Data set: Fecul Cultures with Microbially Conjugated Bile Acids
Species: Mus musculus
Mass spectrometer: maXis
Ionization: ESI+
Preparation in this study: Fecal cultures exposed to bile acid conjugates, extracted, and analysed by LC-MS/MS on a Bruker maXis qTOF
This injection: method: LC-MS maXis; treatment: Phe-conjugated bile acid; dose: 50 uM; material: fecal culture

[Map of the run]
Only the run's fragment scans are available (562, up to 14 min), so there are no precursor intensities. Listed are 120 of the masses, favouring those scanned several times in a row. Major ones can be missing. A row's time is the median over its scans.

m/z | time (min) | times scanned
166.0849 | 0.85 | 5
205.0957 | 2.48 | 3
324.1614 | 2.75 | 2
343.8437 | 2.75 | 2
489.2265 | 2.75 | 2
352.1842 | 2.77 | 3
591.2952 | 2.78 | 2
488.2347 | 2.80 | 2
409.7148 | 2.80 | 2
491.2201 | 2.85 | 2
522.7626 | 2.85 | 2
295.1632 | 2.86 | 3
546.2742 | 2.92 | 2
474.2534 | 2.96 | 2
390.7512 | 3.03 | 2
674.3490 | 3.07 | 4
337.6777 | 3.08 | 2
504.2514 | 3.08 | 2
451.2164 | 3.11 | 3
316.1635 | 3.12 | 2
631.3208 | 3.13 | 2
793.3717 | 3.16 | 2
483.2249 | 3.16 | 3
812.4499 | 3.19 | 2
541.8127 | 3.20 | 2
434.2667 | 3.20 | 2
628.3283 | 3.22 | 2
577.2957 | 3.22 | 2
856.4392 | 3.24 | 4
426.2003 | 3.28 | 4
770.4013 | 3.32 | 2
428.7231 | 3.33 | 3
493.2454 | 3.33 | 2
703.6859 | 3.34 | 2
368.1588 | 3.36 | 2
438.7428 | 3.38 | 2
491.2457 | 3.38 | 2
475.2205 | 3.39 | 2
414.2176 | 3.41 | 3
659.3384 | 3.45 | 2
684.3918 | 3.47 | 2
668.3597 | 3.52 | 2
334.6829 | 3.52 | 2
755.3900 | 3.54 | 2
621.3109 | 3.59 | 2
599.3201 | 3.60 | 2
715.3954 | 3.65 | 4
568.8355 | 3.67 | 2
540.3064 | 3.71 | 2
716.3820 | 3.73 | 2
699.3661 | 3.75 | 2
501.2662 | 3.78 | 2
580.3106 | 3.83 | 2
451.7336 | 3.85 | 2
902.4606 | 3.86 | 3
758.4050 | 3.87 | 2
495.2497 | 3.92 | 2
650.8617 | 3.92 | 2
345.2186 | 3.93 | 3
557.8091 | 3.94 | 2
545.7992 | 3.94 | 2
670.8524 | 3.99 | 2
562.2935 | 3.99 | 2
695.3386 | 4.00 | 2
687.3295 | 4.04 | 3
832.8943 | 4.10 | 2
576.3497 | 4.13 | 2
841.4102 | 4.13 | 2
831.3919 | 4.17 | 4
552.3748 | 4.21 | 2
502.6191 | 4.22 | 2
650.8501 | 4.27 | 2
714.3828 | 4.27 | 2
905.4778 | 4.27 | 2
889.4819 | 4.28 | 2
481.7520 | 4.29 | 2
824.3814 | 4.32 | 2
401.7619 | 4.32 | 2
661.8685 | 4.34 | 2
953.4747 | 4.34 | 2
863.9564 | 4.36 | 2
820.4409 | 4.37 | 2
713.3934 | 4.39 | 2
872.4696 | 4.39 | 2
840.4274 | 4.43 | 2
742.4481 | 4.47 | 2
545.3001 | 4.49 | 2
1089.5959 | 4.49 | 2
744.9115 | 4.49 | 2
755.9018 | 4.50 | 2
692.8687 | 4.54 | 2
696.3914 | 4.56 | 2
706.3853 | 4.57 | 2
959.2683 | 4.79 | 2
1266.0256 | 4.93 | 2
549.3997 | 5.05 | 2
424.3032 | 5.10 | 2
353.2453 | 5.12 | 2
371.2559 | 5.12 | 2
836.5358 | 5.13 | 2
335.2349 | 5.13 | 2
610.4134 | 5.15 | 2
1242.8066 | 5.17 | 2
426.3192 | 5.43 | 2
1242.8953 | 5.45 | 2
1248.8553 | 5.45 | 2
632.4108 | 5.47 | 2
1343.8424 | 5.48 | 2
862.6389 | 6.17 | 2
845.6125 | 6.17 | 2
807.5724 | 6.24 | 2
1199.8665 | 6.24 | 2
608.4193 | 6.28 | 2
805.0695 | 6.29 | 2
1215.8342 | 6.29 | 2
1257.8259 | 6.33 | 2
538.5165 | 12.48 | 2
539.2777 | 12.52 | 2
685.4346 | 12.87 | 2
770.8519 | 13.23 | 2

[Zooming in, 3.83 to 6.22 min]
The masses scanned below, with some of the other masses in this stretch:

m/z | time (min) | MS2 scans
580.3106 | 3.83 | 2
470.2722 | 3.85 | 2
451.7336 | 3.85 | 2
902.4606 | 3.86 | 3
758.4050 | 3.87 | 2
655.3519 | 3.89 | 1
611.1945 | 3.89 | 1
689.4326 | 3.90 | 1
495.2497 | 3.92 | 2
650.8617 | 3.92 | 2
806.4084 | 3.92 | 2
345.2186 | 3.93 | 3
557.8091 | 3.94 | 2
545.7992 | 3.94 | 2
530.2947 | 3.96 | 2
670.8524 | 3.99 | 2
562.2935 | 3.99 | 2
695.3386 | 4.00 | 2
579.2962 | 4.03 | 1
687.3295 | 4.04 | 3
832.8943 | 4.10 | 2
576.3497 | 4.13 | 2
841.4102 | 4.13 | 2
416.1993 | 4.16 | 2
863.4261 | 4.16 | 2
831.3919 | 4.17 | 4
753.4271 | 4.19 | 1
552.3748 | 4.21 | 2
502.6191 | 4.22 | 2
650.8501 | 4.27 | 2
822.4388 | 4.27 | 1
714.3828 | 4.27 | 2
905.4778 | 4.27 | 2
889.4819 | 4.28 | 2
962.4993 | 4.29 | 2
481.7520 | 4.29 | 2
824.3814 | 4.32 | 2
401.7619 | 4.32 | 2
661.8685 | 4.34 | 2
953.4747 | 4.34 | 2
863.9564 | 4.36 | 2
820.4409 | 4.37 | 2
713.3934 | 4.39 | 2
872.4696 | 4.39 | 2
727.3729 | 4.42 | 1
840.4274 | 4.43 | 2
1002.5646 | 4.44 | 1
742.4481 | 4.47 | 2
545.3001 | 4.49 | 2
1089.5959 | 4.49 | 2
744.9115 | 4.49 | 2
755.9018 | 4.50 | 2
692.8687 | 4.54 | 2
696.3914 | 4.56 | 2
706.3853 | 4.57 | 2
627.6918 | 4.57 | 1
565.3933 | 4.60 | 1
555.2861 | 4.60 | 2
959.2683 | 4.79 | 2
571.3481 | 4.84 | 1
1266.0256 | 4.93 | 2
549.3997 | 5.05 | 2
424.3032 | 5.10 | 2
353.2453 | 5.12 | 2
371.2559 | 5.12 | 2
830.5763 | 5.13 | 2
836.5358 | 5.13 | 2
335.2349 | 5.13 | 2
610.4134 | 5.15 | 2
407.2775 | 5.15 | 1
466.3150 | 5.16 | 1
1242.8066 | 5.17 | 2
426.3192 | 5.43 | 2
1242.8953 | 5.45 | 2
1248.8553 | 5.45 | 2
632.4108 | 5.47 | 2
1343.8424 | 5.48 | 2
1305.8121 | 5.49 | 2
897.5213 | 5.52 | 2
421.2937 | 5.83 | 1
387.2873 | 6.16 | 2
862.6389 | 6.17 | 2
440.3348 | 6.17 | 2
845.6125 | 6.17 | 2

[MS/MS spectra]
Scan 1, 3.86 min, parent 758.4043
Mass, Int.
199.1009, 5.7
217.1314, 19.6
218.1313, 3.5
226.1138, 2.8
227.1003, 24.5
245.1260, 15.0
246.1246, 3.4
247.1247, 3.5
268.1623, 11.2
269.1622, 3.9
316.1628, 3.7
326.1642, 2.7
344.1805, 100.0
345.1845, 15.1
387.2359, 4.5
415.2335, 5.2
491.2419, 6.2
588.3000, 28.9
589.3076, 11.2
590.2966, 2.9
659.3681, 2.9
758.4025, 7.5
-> Likely formula C37H55N7O10 ([M+H]+, ion C37H56N7O10+). (p = 0.87). Likely class: Carboxylic acids and derivatives.
Chance of each structure for C37H55N7O10 [M+H]+: CC(NC(=O)C(N)C(C)C)C(=O)N1CCCC1C(=O)NC(Cc1ccccc1)C(=O)N1CCCC1C(=O)NC(CCC(=O)O)C(=O)NC(C(=O)O)C(C)C (in silico) (0.22) | other (0.78)
Assigned peaks: m/z 758.4025 C37H56N7O10+ (precursor) | m/z 268.1623 C13H22N3O3+ | m/z 245.1260 C14H17N2O2+ | m/z 217.1314 C13H17N2O+ | m/z 199.1009 C4H15N4O5+

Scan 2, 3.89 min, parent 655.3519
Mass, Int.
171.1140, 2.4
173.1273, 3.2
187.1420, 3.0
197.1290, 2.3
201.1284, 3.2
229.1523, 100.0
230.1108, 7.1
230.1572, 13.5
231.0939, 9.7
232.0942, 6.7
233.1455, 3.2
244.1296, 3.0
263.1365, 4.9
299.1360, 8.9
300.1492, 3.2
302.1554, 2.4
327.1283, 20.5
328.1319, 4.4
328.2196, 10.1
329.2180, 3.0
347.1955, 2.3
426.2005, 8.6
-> Likely formula C34H47N5O8 ([M+H]+, ion C34H48N5O8+). (p = 0.88) Likely class: Carboxylic acids and derivatives. The selected precursor is its M+1 isotope peak.

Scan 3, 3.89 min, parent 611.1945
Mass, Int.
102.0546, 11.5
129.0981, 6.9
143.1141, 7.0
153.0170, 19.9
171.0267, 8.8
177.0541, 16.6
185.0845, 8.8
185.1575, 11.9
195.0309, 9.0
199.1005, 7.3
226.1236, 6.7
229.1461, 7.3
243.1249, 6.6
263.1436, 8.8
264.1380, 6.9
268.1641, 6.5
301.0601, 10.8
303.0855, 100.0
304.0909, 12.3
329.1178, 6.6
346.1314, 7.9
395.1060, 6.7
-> [M+H]+ of C28H34O15; probably Hesperidin, COc1ccc(C2CC(=O)c3c(O)cc(OC4OC(COC5OC(C)C(O)C(O)C5O)C(O)C(O)C4O)cc3O2)cc1O or a near isomer. (p = 0.76).
Chance of each structure for C28H34O15 [M+H]+: COc1ccc(C2CC(=O)c3c(O)cc(OC4OC(C)C(O)C(O)C4OC4OC(CO)C(O)C(O)C4O)cc3O2)cc1O (0.04) | Hesperidin, COc1ccc(C2CC(=O)c3c(O)cc(OC4OC(COC5OC(C)C(O)C(O)C5O)C(O)C(O)C4O)cc3O2)cc1O (0.04) | COc1cc(O)cc(C2CC(=O)c3c(O)cc(OC4OC(CO)C(O)C(O)C4OC4OC(C)C(O)C(O)C4O)cc3O2)c1 (0.03) | other (0.89)
Assigned peaks: m/z 329.1178 C15H21O8+ | m/z 303.0855 C16H15O6+ | m/z 263.1436 C12H23O6+ | m/z 177.0541 C10H9O3+ | m/z 171.0267 C7H7O5+ | m/z 153.0170 C7H5O4+

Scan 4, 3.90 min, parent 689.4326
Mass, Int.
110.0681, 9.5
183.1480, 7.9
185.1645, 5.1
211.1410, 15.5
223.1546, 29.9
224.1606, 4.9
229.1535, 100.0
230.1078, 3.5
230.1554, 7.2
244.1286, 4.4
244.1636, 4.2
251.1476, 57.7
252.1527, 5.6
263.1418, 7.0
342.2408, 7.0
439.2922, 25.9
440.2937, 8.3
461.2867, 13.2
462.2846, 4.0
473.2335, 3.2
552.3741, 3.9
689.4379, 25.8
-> Likely formula C34H56N8O7 ([M+H]+, ion C34H57N8O7+). (p = 0.95).
Chance of each structure for C34H56N8O7 [M+H]+: CC(C)CC(NC(=O)C1CCCN1C(=O)C(CC(C)C)NC(=O)C1CCCN1C(=O)C(CC(C)C)NC(=O)C(N)Cc1cnc[nH]1)C(=O)O (0.28) | other (0.72)
Assigned peaks: m/z 244.1636 C11H22N3O3+ | m/z 229.1535 C11H21N2O3+ | m/z 185.1645 C10H21N2O+ | m/z 183.1480 C10H19N2O+

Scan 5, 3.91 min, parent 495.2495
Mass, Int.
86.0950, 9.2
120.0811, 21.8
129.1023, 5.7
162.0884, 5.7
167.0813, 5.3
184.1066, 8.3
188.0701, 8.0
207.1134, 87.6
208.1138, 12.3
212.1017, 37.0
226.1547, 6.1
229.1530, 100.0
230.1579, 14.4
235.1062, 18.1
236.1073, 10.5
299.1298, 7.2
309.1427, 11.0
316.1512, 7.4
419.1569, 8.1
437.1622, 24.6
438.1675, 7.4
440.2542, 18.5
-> Ion formula probably C22H35N6O7+. The call may need more than this one scan. (p = 0.64).
Chance of each structure for C22H34N6O7 [M+H]+: NCC(=O)N1CCCC1C(=O)N1CCCC1C(=O)N1CCCC1C(=O)NC(CCC(N)=O)C(=O)O (in silico) (0.12) | other (0.88)
Assigned peaks: m/z 235.1062 C12H15N2O3+ | m/z 229.1530 C11H21N2O3+ | m/z 212.1017 C9H14N3O3+ | m/z 207.1134 C16H15+ | m/z 188.0701 C11H10NO2+ | m/z 184.1066 C8H14N3O2+ | m/z 167.0813 C8H11N2O2+ | m/z 129.1023 C6H13N2O+ | m/z 120.0811 C8H10N+ | m/z 86.0950 C5H12N+

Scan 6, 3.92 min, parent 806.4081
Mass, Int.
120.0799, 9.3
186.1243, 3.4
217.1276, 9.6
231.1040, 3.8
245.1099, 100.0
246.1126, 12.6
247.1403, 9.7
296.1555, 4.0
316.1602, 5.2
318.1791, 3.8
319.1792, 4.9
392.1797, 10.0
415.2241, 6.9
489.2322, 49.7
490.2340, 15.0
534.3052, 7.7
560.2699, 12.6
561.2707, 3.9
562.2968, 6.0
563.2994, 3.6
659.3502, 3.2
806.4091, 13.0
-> [M+H]+ of C41H55N7O10; a weak lead is CC(NC(=O)C(NC(=O)C(N)Cc1ccccc1)C(C)C)C(=O)N1CCCC1C(=O)NC(Cc1ccccc1)C(=O)N1CCCC1C(=O)NC(CCC(=O)O)C(=O)O or something close to it. (p = 0.59). Likely class: Carboxylic acids and derivatives.
Assigned peaks: m/z 806.4091 C41H56N7O10+ (precursor) | m/z 319.1792 C21H23N2O+ | m/z 247.1403 C14H19N2O2+ | m/z 217.1276 C8H17N4O3+ | m/z 120.0799 C8H10N+

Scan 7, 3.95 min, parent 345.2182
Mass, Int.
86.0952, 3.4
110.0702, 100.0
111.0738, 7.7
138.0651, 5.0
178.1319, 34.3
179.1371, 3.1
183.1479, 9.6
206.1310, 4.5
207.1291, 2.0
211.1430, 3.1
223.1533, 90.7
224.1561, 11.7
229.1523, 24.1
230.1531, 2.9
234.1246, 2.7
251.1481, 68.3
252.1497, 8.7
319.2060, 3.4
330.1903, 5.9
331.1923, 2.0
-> Reads as magnesium adduct ion (MgC13H34N2O5Na+). (p = 0.51)

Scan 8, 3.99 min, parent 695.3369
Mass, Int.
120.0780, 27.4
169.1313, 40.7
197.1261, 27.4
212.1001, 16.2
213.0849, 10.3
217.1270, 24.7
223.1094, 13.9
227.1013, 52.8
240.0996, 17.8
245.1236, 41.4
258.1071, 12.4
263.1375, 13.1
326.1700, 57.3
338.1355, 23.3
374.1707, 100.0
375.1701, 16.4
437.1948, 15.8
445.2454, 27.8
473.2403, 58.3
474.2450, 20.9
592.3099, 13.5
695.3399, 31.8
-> Likely formula C35H46N6O9 ([M+H]+, ion C35H47N6O9+). This scan alone may not settle the call. (p = 0.87).
Chance of each structure for C35H46N6O9 [M+H]+: CC(C)C(NC(=O)C(CCC(=O)O)NC(=O)C1CCCN1C(=O)C(N)Cc1ccccc1)C(=O)NC(Cc1ccccc1)C(=O)NCC(=O)O (in silico) (0.18) | other (0.82)
Assigned peaks: m/z 695.3399 C35H47N6O9+ (precursor) | m/z 592.3099 C32H42N5O6+ | m/z 240.0996 C15H14NO2+ | m/z 223.1094 C16H15O+ | m/z 217.1270 C8H17N4O3+ | m/z 212.1001 C9H14N3O3+ | m/z 197.1261 C10H17N2O2+ | m/z 169.1313 C9H17N2O+ | m/z 120.0780 C8H10N+

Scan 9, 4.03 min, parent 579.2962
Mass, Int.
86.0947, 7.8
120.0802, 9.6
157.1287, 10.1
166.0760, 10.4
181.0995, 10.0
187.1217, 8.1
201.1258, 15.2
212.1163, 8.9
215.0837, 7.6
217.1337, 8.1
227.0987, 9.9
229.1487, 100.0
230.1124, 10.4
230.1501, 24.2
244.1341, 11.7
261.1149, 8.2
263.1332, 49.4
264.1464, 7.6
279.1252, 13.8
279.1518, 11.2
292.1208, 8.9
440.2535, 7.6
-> Small ions: 120.0802 C8H10N+, 86.0947 C5H12N+.

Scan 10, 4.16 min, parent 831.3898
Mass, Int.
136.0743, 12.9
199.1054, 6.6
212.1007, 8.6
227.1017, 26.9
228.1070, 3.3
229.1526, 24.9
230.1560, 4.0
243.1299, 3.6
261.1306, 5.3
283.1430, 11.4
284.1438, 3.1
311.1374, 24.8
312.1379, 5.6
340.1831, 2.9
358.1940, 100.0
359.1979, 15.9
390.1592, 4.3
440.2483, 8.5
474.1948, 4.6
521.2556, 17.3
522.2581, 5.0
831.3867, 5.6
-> Ion formula probably C43H55N6O11+. (p = 0.56).
Assigned peaks: m/z 831.3867 C43H55N6O11+ (precursor) | m/z 229.1526 C11H21N2O3+ | m/z 212.1007 C9H14N3O3+ | m/z 199.1054 C9H15N2O3+ | m/z 136.0743 C8H10NO+

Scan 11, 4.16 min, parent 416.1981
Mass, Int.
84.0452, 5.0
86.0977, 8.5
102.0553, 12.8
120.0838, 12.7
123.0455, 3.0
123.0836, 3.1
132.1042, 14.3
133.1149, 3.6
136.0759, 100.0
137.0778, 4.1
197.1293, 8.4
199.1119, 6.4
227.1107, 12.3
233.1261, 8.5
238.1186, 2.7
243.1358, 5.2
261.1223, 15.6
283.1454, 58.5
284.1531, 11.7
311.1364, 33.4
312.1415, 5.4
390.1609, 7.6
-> Precursor loses C5H8O4 to 284.1531. Small ions: 102.0553 C4H8NO2+.

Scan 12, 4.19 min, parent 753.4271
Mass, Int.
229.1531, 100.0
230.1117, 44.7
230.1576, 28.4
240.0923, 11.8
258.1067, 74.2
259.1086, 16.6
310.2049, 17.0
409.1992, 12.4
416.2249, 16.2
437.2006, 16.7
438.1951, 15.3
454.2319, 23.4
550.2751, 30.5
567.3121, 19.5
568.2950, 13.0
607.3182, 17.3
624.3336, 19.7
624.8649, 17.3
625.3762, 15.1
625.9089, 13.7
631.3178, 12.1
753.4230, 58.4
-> No annotation.

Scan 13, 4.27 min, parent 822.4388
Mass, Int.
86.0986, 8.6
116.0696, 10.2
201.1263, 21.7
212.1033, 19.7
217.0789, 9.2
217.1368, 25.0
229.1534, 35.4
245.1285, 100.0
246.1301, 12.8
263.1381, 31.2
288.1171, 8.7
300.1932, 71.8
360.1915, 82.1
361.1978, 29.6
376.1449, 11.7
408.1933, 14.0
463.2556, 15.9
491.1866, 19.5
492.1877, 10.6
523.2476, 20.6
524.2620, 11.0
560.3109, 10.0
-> Likely formula C42H59N7O10 ([M+H]+, ion C42H60N7O10+). (p = 0.85).
Chance of each structure for C42H59N7O10 [M+H]+: CC(C)CC(NC(=O)C(N)CO)C(=O)NC(C(=O)NC(Cc1ccc(O)cc1)C(=O)N1CCCC1C(=O)NC(Cc1ccccc1)C(=O)N1CCCC1C(=O)O)C(C)C (in silico) (0.11) | CCC(C)C(NC(=O)C(N)CO)C(=O)NC(C(=O)NC(Cc1ccc(O)cc1)C(=O)N1CCCC1C(=O)NC(Cc1ccccc1)C(=O)N1CCCC1C(=O)O)C(C)C (in silico) (0.04) | other (0.85)
Assigned peaks: m/z 245.1285 C19H17+ | m/z 229.1534 C11H21N2O3+ | m/z 217.1368 C7H17N6O2+ | m/z 201.1263 C14H17O+ | m/z 116.0696 C5H10NO2+

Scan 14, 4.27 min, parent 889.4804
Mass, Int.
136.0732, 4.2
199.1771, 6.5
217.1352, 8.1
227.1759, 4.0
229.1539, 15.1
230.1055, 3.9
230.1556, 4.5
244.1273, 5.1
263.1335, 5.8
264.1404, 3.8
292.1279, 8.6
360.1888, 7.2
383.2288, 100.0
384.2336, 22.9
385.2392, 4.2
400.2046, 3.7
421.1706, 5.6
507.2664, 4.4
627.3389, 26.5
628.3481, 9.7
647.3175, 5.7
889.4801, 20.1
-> [M+H]+ of C46H64N8O10; a weak lead is CCC(C)C(NC(=O)C1CCCN1C(=O)CNC(=O)C1CCCN1C(=O)C(Cc1ccccc1)NC(=O)C1CCCN1C(=O)C(Cc1ccc(O)cc1)NC(=O)C(N)C(C)C)C(=O)O or something close to it. (p = 0.51). Likely class: Carboxylic acids and derivatives.
Chance of each structure for C46H64N8O10 [M+H]+: CCC(C)C(NC(=O)C1CCCN1C(=O)CNC(=O)C1CCCN1C(=O)C(Cc1ccccc1)NC(=O)C1CCCN1C(=O)C(Cc1ccc(O)cc1)NC(=O)C(N)C(C)C)C(=O)O (0.38) | other (0.62)
Assigned peaks: m/z 889.4801 C46H65N8O10+ (precursor) | m/z 136.0732 C8H10NO+

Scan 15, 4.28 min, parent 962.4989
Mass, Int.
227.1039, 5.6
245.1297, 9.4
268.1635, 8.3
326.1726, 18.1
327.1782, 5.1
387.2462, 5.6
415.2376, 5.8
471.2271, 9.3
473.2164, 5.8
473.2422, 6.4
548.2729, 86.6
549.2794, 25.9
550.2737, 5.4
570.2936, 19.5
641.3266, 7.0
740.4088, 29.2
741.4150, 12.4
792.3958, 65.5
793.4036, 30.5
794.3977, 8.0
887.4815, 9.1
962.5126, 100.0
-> Likely formula C48H67N9O12 ([M+H]+, ion C48H68N9O12+). (p = 0.79).
Chance of each structure for C48H67N9O12 [M+H]+: CC(NC(=O)C(N)C(C)C)C(=O)N1CCCC1C(=O)NC(Cc1ccccc1)C(=O)N1CCCC1C(=O)NC(CCC(=O)O)C(=O)NC(C(=O)NC(Cc1ccccc1)C(=O)NCC(=O)O)C(C)C (in silico) (0.14) | other (0.86)
Assigned peaks: m/z 268.1635 C13H22N3O3+

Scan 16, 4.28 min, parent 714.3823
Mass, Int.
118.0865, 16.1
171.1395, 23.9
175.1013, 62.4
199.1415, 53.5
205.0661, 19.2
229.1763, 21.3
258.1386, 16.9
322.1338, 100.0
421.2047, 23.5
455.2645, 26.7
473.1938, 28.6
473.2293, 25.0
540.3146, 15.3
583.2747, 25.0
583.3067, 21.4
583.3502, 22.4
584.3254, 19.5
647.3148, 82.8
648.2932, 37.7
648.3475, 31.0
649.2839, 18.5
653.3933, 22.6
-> Small ions: 118.0865 C5H12NO2+.

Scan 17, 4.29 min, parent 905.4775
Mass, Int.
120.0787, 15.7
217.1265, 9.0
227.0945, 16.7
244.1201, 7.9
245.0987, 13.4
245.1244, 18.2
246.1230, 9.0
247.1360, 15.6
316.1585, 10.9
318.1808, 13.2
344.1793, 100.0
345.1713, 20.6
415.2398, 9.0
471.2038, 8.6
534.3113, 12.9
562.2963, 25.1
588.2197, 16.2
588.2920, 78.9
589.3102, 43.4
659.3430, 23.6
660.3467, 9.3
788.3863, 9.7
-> [M+H]+ of C46H64N8O11; a weak lead is CC(NC(=O)C(NC(=O)C(N)Cc1ccccc1)C(C)C)C(=O)N1CCCC1C(=O)NC(Cc1ccccc1)C(=O)N1CCCC1C(=O)NC(CCC(=O)O)C(=O)NC(C(=O)O)C(C)C or something close to it. (p = 0.60). Likely class: Carboxylic acids and derivatives. This scan alone may not settle the call.
Assigned peaks: m/z 217.1265 C8H17N4O3+ | m/z 120.0787 C8H10N+

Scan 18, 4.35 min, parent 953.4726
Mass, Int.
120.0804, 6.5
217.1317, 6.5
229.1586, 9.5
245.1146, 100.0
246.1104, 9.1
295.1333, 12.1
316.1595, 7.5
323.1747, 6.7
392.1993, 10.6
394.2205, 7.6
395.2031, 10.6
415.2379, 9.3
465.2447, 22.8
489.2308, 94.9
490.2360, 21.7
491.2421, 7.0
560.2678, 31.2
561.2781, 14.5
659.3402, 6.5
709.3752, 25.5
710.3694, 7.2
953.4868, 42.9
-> Ion formula probably C50H65N8O11+. (p = 0.66).
Chance of each structure for C50H64N8O11 [M+H]+: CC(NC(=O)C(NC(=O)C(Cc1ccccc1)NC(=O)C(N)Cc1ccccc1)C(C)C)C(=O)N1CCCC1C(=O)NC(Cc1ccccc1)C(=O)N1CCCC1C(=O)NC(CCC(=O)O)C(=O)O (in silico) (0.12) | other (0.88)
Assigned peaks: m/z 246.1104 C14H16NO3+ | m/z 245.1146 C15H17O3+ | m/z 229.1586 C16H21O+ | m/z 217.1317 C13H17N2O+ | m/z 120.0804 C8H10N+

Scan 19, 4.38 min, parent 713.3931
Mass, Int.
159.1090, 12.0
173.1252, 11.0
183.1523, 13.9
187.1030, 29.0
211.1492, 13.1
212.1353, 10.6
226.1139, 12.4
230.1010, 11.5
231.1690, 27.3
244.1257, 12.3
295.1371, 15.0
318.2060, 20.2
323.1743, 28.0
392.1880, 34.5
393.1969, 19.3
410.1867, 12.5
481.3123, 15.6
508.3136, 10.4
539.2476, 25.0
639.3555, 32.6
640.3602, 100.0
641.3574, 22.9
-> Unknown.

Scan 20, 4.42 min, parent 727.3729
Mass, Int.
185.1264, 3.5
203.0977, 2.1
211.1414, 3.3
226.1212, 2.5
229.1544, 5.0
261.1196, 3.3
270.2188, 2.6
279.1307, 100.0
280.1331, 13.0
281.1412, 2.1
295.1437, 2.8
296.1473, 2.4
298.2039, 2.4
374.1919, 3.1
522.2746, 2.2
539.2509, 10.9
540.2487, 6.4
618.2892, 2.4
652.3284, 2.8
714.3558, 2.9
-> No confident match or formula.

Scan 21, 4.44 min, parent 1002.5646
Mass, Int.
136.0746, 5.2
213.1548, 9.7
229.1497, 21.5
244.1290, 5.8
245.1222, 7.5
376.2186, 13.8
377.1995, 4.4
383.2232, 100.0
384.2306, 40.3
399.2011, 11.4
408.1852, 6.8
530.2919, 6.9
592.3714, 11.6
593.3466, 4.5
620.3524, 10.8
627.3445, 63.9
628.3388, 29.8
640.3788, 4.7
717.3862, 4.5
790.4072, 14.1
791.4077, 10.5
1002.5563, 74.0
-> Likely formula C52H75N9O11 ([M+H]+, ion C52H76N9O11+). (p = 0.84).
Assigned peaks: m/z 1002.5563 C52H76N9O11+ (precursor) | m/z 136.0746 C8H10NO+

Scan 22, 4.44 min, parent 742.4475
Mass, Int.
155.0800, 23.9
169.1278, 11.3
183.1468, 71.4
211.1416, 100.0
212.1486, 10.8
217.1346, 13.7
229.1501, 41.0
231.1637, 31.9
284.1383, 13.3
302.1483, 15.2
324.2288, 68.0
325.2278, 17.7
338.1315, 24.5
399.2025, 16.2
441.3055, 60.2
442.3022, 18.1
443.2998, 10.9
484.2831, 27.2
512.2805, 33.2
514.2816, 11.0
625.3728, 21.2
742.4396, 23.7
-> [M+H]+ of C38H59N7O8; a weak lead is CCC(C)C(NC(=O)C(NC(=O)C1CCCN1C(=O)C(Cc1ccccc1)NC(=O)C1CCCN1C(=O)CN)C(C)CC)C(=O)NC(C(=O)O)C(C)C or something close to it. (p = 0.52). Likely class: Polypeptides.
Chance of each structure for C38H59N7O8 [M+H]+: CCC(C)C(NC(=O)C(NC(=O)C1CCCN1C(=O)C(Cc1ccccc1)NC(=O)C1CCCN1C(=O)CN)C(C)CC)C(=O)NC(C(=O)O)C(C)C (0.42) | CCC(C)C(NC(=O)C1CCCN1C(=O)C(Cc1ccccc1)NC(=O)C1CCCN1C(=O)CN)C(=O)NC(CC(C)C)C(=O)NC(C(=O)O)C(C)C (0.12) | other (0.46)
Assigned peaks: m/z 742.4396 C38H60N7O8+ (precursor) | m/z 212.1486 C9H18N5O+ | m/z 211.1416 C11H19N2O2+ | m/z 183.1468 C10H19N2O+ | m/z 155.0800 C7H11N2O2+

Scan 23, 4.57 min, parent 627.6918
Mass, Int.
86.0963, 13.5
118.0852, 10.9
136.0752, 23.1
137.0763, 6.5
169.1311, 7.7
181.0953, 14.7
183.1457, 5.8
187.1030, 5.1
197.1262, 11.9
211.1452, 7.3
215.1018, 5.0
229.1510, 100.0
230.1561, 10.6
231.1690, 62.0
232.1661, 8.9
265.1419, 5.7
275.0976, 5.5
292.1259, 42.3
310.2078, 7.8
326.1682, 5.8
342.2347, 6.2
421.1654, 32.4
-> Small ions: 118.0852 C5H12NO2+, 86.0963 C5H12N+.

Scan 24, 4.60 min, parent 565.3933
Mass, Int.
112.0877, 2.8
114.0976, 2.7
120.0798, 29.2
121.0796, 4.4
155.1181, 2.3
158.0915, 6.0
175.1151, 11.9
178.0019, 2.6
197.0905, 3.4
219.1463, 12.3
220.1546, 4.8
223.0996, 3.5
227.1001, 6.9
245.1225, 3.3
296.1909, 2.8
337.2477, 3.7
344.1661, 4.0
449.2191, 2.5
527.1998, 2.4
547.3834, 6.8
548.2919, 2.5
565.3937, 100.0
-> Precursor loses H2O to 547.3834. Small ions: 120.0798 C8H10N+.

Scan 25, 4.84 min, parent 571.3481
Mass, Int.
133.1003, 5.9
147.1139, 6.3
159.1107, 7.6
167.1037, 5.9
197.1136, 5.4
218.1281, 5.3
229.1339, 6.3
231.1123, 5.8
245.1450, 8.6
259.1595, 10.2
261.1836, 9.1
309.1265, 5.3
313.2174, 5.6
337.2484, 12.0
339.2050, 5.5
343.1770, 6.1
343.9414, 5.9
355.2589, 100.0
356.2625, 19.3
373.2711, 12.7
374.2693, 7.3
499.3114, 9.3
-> Ion formula probably C30H51O10+. This scan alone may not settle the call. Much of the strong signal is not assigned to this ion.

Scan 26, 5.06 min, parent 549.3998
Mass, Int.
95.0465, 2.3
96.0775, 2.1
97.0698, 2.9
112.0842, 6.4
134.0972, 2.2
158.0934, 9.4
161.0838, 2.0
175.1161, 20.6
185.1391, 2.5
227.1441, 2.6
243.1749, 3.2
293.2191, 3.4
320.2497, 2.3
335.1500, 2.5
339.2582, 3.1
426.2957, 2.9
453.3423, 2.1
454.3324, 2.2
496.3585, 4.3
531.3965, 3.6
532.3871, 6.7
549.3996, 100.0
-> Ion formula probably C30H53N4O5+. (p = 0.59).
Assigned peaks: m/z 549.3996 C30H53N4O5+ (precursor) | m/z 320.2497 C15H34N3O4+ | m/z 293.2191 C17H29N2O2+ | m/z 175.1161 C6H15N4O2+ | m/z 158.0934 C11H12N+ | m/z 112.0842 C5H10N3+

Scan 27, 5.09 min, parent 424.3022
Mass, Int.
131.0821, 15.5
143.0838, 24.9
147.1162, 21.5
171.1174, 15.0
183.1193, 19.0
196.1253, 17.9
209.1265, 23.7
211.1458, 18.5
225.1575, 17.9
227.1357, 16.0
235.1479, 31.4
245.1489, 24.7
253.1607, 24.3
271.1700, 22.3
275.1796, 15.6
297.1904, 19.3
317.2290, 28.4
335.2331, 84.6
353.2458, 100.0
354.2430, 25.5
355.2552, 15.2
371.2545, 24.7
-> Likely formula C24H38O5 ([M+NH4]+, ion C24H42NO5+). (p = 0.84). Likely class: Steroids and steroid derivatives.
Chance of each structure for C24H38O5 [M+NH4]+: 7-Ketodeoxycholic acid, CC(CCC(=O)O)C1CCC2C3C(=O)CC4CC(O)CCC4(C)C3CC(O)C12C (0.38) | 3-alpha-7-beta-12-keto, CC(CCC(=O)O)C1CCC2C3C(O)CC4CC(O)CCC4(C)C3CC(=O)C12C (0.07) | other (0.55)
Assigned peaks: m/z 371.2545 C24H35O3+ loss of 2 H2O + NH3 | m/z 353.2458 C24H33O2+ | m/z 335.2331 C24H31O+ | m/z 317.2290 C17H33O5+ | m/z 275.1796 C14H27O5+ | m/z 211.1458 C16H19+ | m/z 147.1162 C11H15+ | m/z 143.0838 C11H11+

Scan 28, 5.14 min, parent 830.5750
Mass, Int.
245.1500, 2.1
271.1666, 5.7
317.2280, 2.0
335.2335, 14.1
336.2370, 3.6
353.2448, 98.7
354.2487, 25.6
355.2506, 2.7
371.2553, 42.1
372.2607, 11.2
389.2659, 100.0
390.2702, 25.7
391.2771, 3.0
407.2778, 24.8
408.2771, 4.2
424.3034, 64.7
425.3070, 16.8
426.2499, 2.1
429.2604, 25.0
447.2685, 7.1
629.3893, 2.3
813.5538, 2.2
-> Elutes with scan 27, and together they fit one molecule, C24H38O5, as [M+NH4]+ there and [2M+NH4]+ here. [2M+NH4]+ of C24H38O5, probably 3-alpha-7-beta-12-keto, CC(CCC(=O)O)C1CCC2C3C(O)CC4CC(O)CCC4(C)C3CC(=O)C12C. This ion alone may not settle the call. (p = 0.75).
Assigned peaks: m/z 447.2685 C26H39O6+ | m/z 424.3034 C24H42NO5+ | m/z 389.2659 C24H37O4+ | m/z 371.2553 C24H35O3+ | m/z 353.2448 C24H33O2+ | m/z 335.2335 C24H31O+ | m/z 271.1666 C18H23O2+

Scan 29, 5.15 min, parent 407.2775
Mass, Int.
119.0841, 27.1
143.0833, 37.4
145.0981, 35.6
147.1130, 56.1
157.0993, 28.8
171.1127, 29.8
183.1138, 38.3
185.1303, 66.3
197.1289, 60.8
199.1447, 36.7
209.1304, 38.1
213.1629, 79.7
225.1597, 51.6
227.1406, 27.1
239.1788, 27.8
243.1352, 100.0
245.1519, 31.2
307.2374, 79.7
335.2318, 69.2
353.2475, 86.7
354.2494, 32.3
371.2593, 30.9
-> Comes out with scan 28, and the two masses fit one molecule, C24H38O5, as [2M+NH4]+ there and [M+H]+ here. C24H38O5, [M+H]+: 3-alpha-7-beta-12-keto or an isomer (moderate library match). CC(CCC(=O)O)C1CCC2C3C(O)CC4CC(O)CCC4(C)C3CC(=O)C12C.
Assigned peaks: m/z 353.2475 C24H33O2+ loss of 3 H2O | m/z 335.2318 C24H31O+ | m/z 307.2374 C23H31+ | m/z 245.1519 C16H21O2+ | m/z 213.1629 C16H21+ | m/z 209.1304 C16H17+ | m/z 199.1447 C15H19+ | m/z 197.1289 C15H17+ | m/z 185.1303 C14H17+ | m/z 183.1138 C14H15+ | m/z 157.0993 C12H13+ | m/z 145.0981 C11H13+ | m/z 143.0833 C11H11+ | m/z 119.0841 C9H11+

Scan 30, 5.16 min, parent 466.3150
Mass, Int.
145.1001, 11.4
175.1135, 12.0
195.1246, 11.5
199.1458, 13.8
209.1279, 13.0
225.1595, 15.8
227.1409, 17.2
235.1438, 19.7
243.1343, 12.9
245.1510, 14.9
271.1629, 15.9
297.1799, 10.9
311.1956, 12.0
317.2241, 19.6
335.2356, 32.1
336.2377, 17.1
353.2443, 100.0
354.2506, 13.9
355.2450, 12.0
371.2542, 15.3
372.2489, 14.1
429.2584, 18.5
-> Ion formula probably C26H44NO6+. (p = 0.65).
Assigned peaks: m/z 372.2489 C23H34NO3+ | m/z 371.2542 C24H35O3+ | m/z 355.2450 C20H35O5+ | m/z 353.2443 C24H33O2+ | m/z 336.2377 C16H34NO6+ | m/z 335.2356 C24H31O+ | m/z 317.2241 C24H29+ | m/z 245.1510 C16H21O2+ | m/z 243.1343 C16H19O2+ | m/z 235.1438 C18H19+ | m/z 227.1409 C16H19O+ | m/z 225.1595 C17H21+ | m/z 199.1458 C15H19+ | m/z 145.1001 C11H13+

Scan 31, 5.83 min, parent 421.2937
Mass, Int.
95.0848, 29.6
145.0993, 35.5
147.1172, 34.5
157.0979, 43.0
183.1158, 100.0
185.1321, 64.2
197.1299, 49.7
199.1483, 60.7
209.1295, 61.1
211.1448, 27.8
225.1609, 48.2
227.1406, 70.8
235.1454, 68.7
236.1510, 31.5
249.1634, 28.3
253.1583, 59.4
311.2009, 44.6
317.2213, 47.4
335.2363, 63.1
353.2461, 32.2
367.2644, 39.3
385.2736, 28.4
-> [M+H]+ of C25H40O5; a weak lead is COC(=O)CCC(C)C1CCC2C3C(=O)CC4CC(O)CCC4(C)C3CC(O)C12C or something close to it. (p = 0.50).
Chance of each structure: COC(=O)CCC(C)C1CCC2C3C(=O)CC4CC(O)CCC4(C)C3CC(O)C12C as [M+H]+ (0.40) | COC(=O)CCC(C)C1CC(O)C2C3C(O)CC4CC(O)CCC4(C)C3CC(O)C12C as [M+H-H2O]+ (0.07) | other (0.53)
Assigned peaks: m/z 385.2736 C25H37O3+ loss of 2 H2O | m/z 353.2461 C24H33O2+ | m/z 335.2363 C24H31O+ | m/z 317.2213 C24H29+ | m/z 227.1406 C16H19O+ | m/z 225.1609 C17H21+ | m/z 211.1448 C16H19+ | m/z 209.1295 C16H17+ | m/z 197.1299 C15H17+ | m/z 185.1321 C14H17+ | m/z 183.1158 C14H15+ | m/z 157.0979 C12H13+ | m/z 145.0993 C11H13+ | m/z 95.0848 C7H11+

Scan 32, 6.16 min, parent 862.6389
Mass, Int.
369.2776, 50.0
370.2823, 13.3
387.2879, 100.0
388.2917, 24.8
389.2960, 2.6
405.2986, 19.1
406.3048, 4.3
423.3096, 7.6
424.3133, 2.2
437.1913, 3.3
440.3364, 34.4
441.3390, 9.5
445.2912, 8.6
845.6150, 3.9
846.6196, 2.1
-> Ion formula probably C50H88NO10+. This ion alone may not settle the call. (p = 0.90).
Assigned peaks: m/z 445.2912 C27H41O5+ | m/z 440.3364 C25H46NO5+ | m/z 369.2776 C25H37O2+

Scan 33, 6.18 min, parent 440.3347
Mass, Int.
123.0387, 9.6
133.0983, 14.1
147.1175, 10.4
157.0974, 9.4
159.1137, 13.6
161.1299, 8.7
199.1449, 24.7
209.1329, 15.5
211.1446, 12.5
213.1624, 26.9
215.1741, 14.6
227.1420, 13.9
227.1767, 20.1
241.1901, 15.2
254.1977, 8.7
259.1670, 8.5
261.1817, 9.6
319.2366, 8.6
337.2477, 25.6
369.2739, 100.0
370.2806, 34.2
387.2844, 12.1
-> [M+NH4]+ of C25H42O5; probably Cholic Acid, Methyl Ester, COC(=O)CCC(C)C1CCC2C3C(O)CC4CC(O)CCC4(C)C3CC(O)C12C or a near isomer. (p = 0.85). Likely class: Steroids and steroid derivatives.
Chance of each structure for C25H42O5 [M+NH4]+: Cholic Acid, Methyl Ester, COC(=O)CCC(C)C1CCC2C3C(O)CC4CC(O)CCC4(C)C3CC(O)C12C (0.09) | COC(=O)CCC(C)C1CC(O)C2C3C(O)CC4CC(O)CCC4(C)C3CCC12C (0.06) | other (0.85)
Assigned peaks: m/z 387.2844 C25H39O3+ loss of 2 H2O + NH3 | m/z 369.2739 C25H37O2+ | m/z 337.2477 C24H33O+ | m/z 241.1901 C18H25+ | m/z 227.1767 C17H23+ | m/z 227.1420 C16H19O+ | m/z 213.1624 C16H21+ | m/z 211.1446 C16H19+ | m/z 199.1449 C15H19+ | m/z 161.1299 C12H17+ | m/z 159.1137 C12H15+ | m/z 133.0983 C10H13+

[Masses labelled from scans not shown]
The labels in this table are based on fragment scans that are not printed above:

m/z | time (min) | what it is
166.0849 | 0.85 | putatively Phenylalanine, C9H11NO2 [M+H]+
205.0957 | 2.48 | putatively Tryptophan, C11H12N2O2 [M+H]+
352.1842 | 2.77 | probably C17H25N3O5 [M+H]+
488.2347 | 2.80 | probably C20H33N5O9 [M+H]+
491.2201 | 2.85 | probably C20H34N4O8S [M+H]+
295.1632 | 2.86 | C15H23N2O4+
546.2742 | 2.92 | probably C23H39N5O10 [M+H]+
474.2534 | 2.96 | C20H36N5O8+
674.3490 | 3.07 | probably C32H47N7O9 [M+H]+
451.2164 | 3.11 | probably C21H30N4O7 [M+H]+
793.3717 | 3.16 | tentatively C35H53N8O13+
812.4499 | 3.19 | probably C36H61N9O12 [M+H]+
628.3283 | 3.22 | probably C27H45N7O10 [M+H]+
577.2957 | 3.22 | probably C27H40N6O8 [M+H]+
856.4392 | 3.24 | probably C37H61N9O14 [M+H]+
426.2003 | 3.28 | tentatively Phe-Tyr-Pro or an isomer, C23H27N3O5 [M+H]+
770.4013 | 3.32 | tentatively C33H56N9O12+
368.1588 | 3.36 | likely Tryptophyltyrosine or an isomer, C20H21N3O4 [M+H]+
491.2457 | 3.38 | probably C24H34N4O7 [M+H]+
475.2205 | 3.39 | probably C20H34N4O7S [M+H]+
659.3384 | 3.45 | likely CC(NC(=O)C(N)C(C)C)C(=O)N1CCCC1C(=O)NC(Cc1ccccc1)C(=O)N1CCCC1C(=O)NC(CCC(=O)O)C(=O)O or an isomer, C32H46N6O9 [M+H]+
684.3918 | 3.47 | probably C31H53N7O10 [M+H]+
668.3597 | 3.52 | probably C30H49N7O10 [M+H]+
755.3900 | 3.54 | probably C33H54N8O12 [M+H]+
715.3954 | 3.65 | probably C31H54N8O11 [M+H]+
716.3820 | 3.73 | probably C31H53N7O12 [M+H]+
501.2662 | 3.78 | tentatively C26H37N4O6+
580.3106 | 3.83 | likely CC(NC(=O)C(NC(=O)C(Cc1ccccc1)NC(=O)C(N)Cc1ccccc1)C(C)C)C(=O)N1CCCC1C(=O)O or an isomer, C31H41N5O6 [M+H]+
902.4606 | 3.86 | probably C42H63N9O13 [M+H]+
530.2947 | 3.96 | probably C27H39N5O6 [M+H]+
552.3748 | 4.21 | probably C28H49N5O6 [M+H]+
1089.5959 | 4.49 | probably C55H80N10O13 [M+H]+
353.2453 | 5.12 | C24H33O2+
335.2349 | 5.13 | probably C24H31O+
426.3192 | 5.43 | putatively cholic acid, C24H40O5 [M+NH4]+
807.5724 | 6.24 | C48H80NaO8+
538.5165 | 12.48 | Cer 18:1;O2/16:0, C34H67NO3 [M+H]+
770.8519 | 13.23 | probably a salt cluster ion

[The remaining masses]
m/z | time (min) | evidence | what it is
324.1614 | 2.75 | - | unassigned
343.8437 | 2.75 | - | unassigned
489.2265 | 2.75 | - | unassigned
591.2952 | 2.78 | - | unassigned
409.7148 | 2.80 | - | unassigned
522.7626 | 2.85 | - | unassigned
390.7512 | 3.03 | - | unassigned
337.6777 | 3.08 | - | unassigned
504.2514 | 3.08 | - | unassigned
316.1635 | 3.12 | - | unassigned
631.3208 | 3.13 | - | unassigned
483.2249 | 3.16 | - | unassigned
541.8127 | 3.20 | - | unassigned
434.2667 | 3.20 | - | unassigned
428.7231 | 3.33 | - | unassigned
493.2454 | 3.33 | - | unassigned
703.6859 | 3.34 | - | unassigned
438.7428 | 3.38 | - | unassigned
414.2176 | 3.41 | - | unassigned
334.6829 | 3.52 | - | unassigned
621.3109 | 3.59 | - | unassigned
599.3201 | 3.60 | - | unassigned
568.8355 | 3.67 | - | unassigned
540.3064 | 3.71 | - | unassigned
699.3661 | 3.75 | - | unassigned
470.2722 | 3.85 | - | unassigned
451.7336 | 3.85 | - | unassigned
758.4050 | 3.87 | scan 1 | probably C37H55N7O10 [M+H]+
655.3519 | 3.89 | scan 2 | perhaps an isotope peak of C34H48N5O8+
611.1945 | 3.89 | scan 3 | likely Hesperidin or an isomer, C28H34O15 [M+H]+
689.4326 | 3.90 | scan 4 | probably C34H56N8O7 [M+H]+
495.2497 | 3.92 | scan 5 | tentatively C22H35N6O7+
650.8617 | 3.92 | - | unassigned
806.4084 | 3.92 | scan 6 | tentatively CC(NC(=O)C(NC(=O)C(N)Cc1ccccc1)C(C)C)C(=O)N1CCCC1C(=O)NC(Cc1ccccc1)C(=O)N1CCCC1C(=O)NC(CCC(=O)O)C(=O)O or an isomer, C41H55N7O10 [M+H]+
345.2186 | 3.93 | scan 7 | probably a magnesium adduct ion
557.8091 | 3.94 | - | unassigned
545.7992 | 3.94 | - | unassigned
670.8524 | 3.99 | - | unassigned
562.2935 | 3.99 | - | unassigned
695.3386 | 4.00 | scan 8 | probably C35H46N6O9 [M+H]+
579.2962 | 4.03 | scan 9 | unassigned
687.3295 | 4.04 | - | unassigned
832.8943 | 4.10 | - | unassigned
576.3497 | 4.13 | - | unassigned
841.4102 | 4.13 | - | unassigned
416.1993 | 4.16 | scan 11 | unassigned
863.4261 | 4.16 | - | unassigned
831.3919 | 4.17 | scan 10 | tentatively C43H55N6O11+
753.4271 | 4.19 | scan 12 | unassigned
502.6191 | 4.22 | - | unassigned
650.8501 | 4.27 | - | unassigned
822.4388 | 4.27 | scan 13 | probably C42H59N7O10 [M+H]+
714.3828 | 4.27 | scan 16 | unassigned
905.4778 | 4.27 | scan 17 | tentatively CC(NC(=O)C(NC(=O)C(N)Cc1ccccc1)C(C)C)C(=O)N1CCCC1C(=O)NC(Cc1ccccc1)C(=O)N1CCCC1C(=O)NC(CCC(=O)O)C(=O)NC(C(=O)O)C(C)C or an isomer, C46H64N8O11 [M+H]+
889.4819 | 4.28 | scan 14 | tentatively CCC(C)C(NC(=O)C1CCCN1C(=O)CNC(=O)C1CCCN1C(=O)C(Cc1ccccc1)NC(=O)C1CCCN1C(=O)C(Cc1ccc(O)cc1)NC(=O)C(N)C(C)C)C(=O)O or an isomer, C46H64N8O10 [M+H]+
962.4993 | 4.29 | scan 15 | probably C48H67N9O12 [M+H]+
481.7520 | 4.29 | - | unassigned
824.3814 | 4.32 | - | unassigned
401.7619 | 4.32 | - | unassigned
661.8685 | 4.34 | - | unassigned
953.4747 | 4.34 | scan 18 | tentatively C50H65N8O11+
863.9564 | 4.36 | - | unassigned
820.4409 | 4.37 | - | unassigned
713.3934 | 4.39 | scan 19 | unassigned
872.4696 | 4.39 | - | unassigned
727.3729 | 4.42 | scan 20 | unassigned
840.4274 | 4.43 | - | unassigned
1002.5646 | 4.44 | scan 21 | probably C52H75N9O11 [M+H]+
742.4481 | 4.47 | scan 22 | tentatively CCC(C)C(NC(=O)C(NC(=O)C1CCCN1C(=O)C(Cc1ccccc1)NC(=O)C1CCCN1C(=O)CN)C(C)CC)C(=O)NC(C(=O)O)C(C)C or an isomer, C38H59N7O8 [M+H]+
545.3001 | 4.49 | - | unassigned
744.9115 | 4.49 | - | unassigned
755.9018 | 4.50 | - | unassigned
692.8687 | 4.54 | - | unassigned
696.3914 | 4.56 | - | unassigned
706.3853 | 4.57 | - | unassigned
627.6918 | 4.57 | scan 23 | unassigned
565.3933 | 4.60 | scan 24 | unassigned
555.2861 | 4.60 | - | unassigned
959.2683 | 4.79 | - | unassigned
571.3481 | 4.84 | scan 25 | tentatively C30H51O10+ (the spectrum may be mixed)
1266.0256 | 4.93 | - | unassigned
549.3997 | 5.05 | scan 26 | tentatively C30H53N4O5+
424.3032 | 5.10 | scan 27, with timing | probably [M+NH4]+ of the molecule that gives 830.5763 (likely 3-alpha-7-beta-12-keto)
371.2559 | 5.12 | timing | probably [M+H-2H2O]+ of the molecule that gives 830.5763 (likely 3-alpha-7-beta-12-keto)
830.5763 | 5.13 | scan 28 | likely 3-alpha-7-beta-12-keto, C24H38O5 [2M+NH4]+
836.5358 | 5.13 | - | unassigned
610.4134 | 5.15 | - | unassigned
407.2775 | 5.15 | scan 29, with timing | probably [M+H]+ of the molecule that gives 830.5763 (likely 3-alpha-7-beta-12-keto)
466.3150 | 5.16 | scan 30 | tentatively C26H44NO6+
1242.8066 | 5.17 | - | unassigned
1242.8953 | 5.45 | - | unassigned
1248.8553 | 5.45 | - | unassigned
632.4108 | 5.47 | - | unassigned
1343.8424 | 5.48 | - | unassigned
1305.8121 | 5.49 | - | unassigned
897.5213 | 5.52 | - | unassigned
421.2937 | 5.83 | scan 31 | tentatively COC(=O)CCC(C)C1CCC2C3C(=O)CC4CC(O)CCC4(C)C3CC(O)C12C or an isomer, C25H40O5 [M+H]+
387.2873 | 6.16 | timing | probably [M+H-2H2O]+ of the molecule that gives 440.3348 (likely Cholic Acid, Methyl Ester or an isomer)
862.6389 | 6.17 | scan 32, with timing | probably [2M+NH4]+ of the molecule that gives 440.3348 (likely Cholic Acid, Methyl Ester or an isomer)
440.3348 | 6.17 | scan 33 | likely Cholic Acid, Methyl Ester or an isomer, C25H42O5 [M+NH4]+
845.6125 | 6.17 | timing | probably [2M+H]+ of the molecule that gives 440.3348 (likely Cholic Acid, Methyl Ester or an isomer)
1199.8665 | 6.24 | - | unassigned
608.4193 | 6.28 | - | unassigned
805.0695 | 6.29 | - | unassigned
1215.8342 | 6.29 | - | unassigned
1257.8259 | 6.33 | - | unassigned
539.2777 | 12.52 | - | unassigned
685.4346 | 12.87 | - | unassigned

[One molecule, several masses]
- At 5.13 min, 4 masses probably come from one molecule, likely 3-alpha-7-beta-12-keto (C24H38O5): 830.5763 [2M+NH4]+, 407.2775 [M+H]+, 424.3032 [M+NH4]+ and 371.2559 [M+H-2H2O]+.
- At 6.17 min, 4 masses probably come from one molecule, likely Cholic Acid, Methyl Ester or an isomer (C25H42O5): 440.3348 [M+NH4]+, 387.2873 [M+H-2H2O]+, 845.6125 [2M+H]+ and 862.6389 [2M+NH4]+.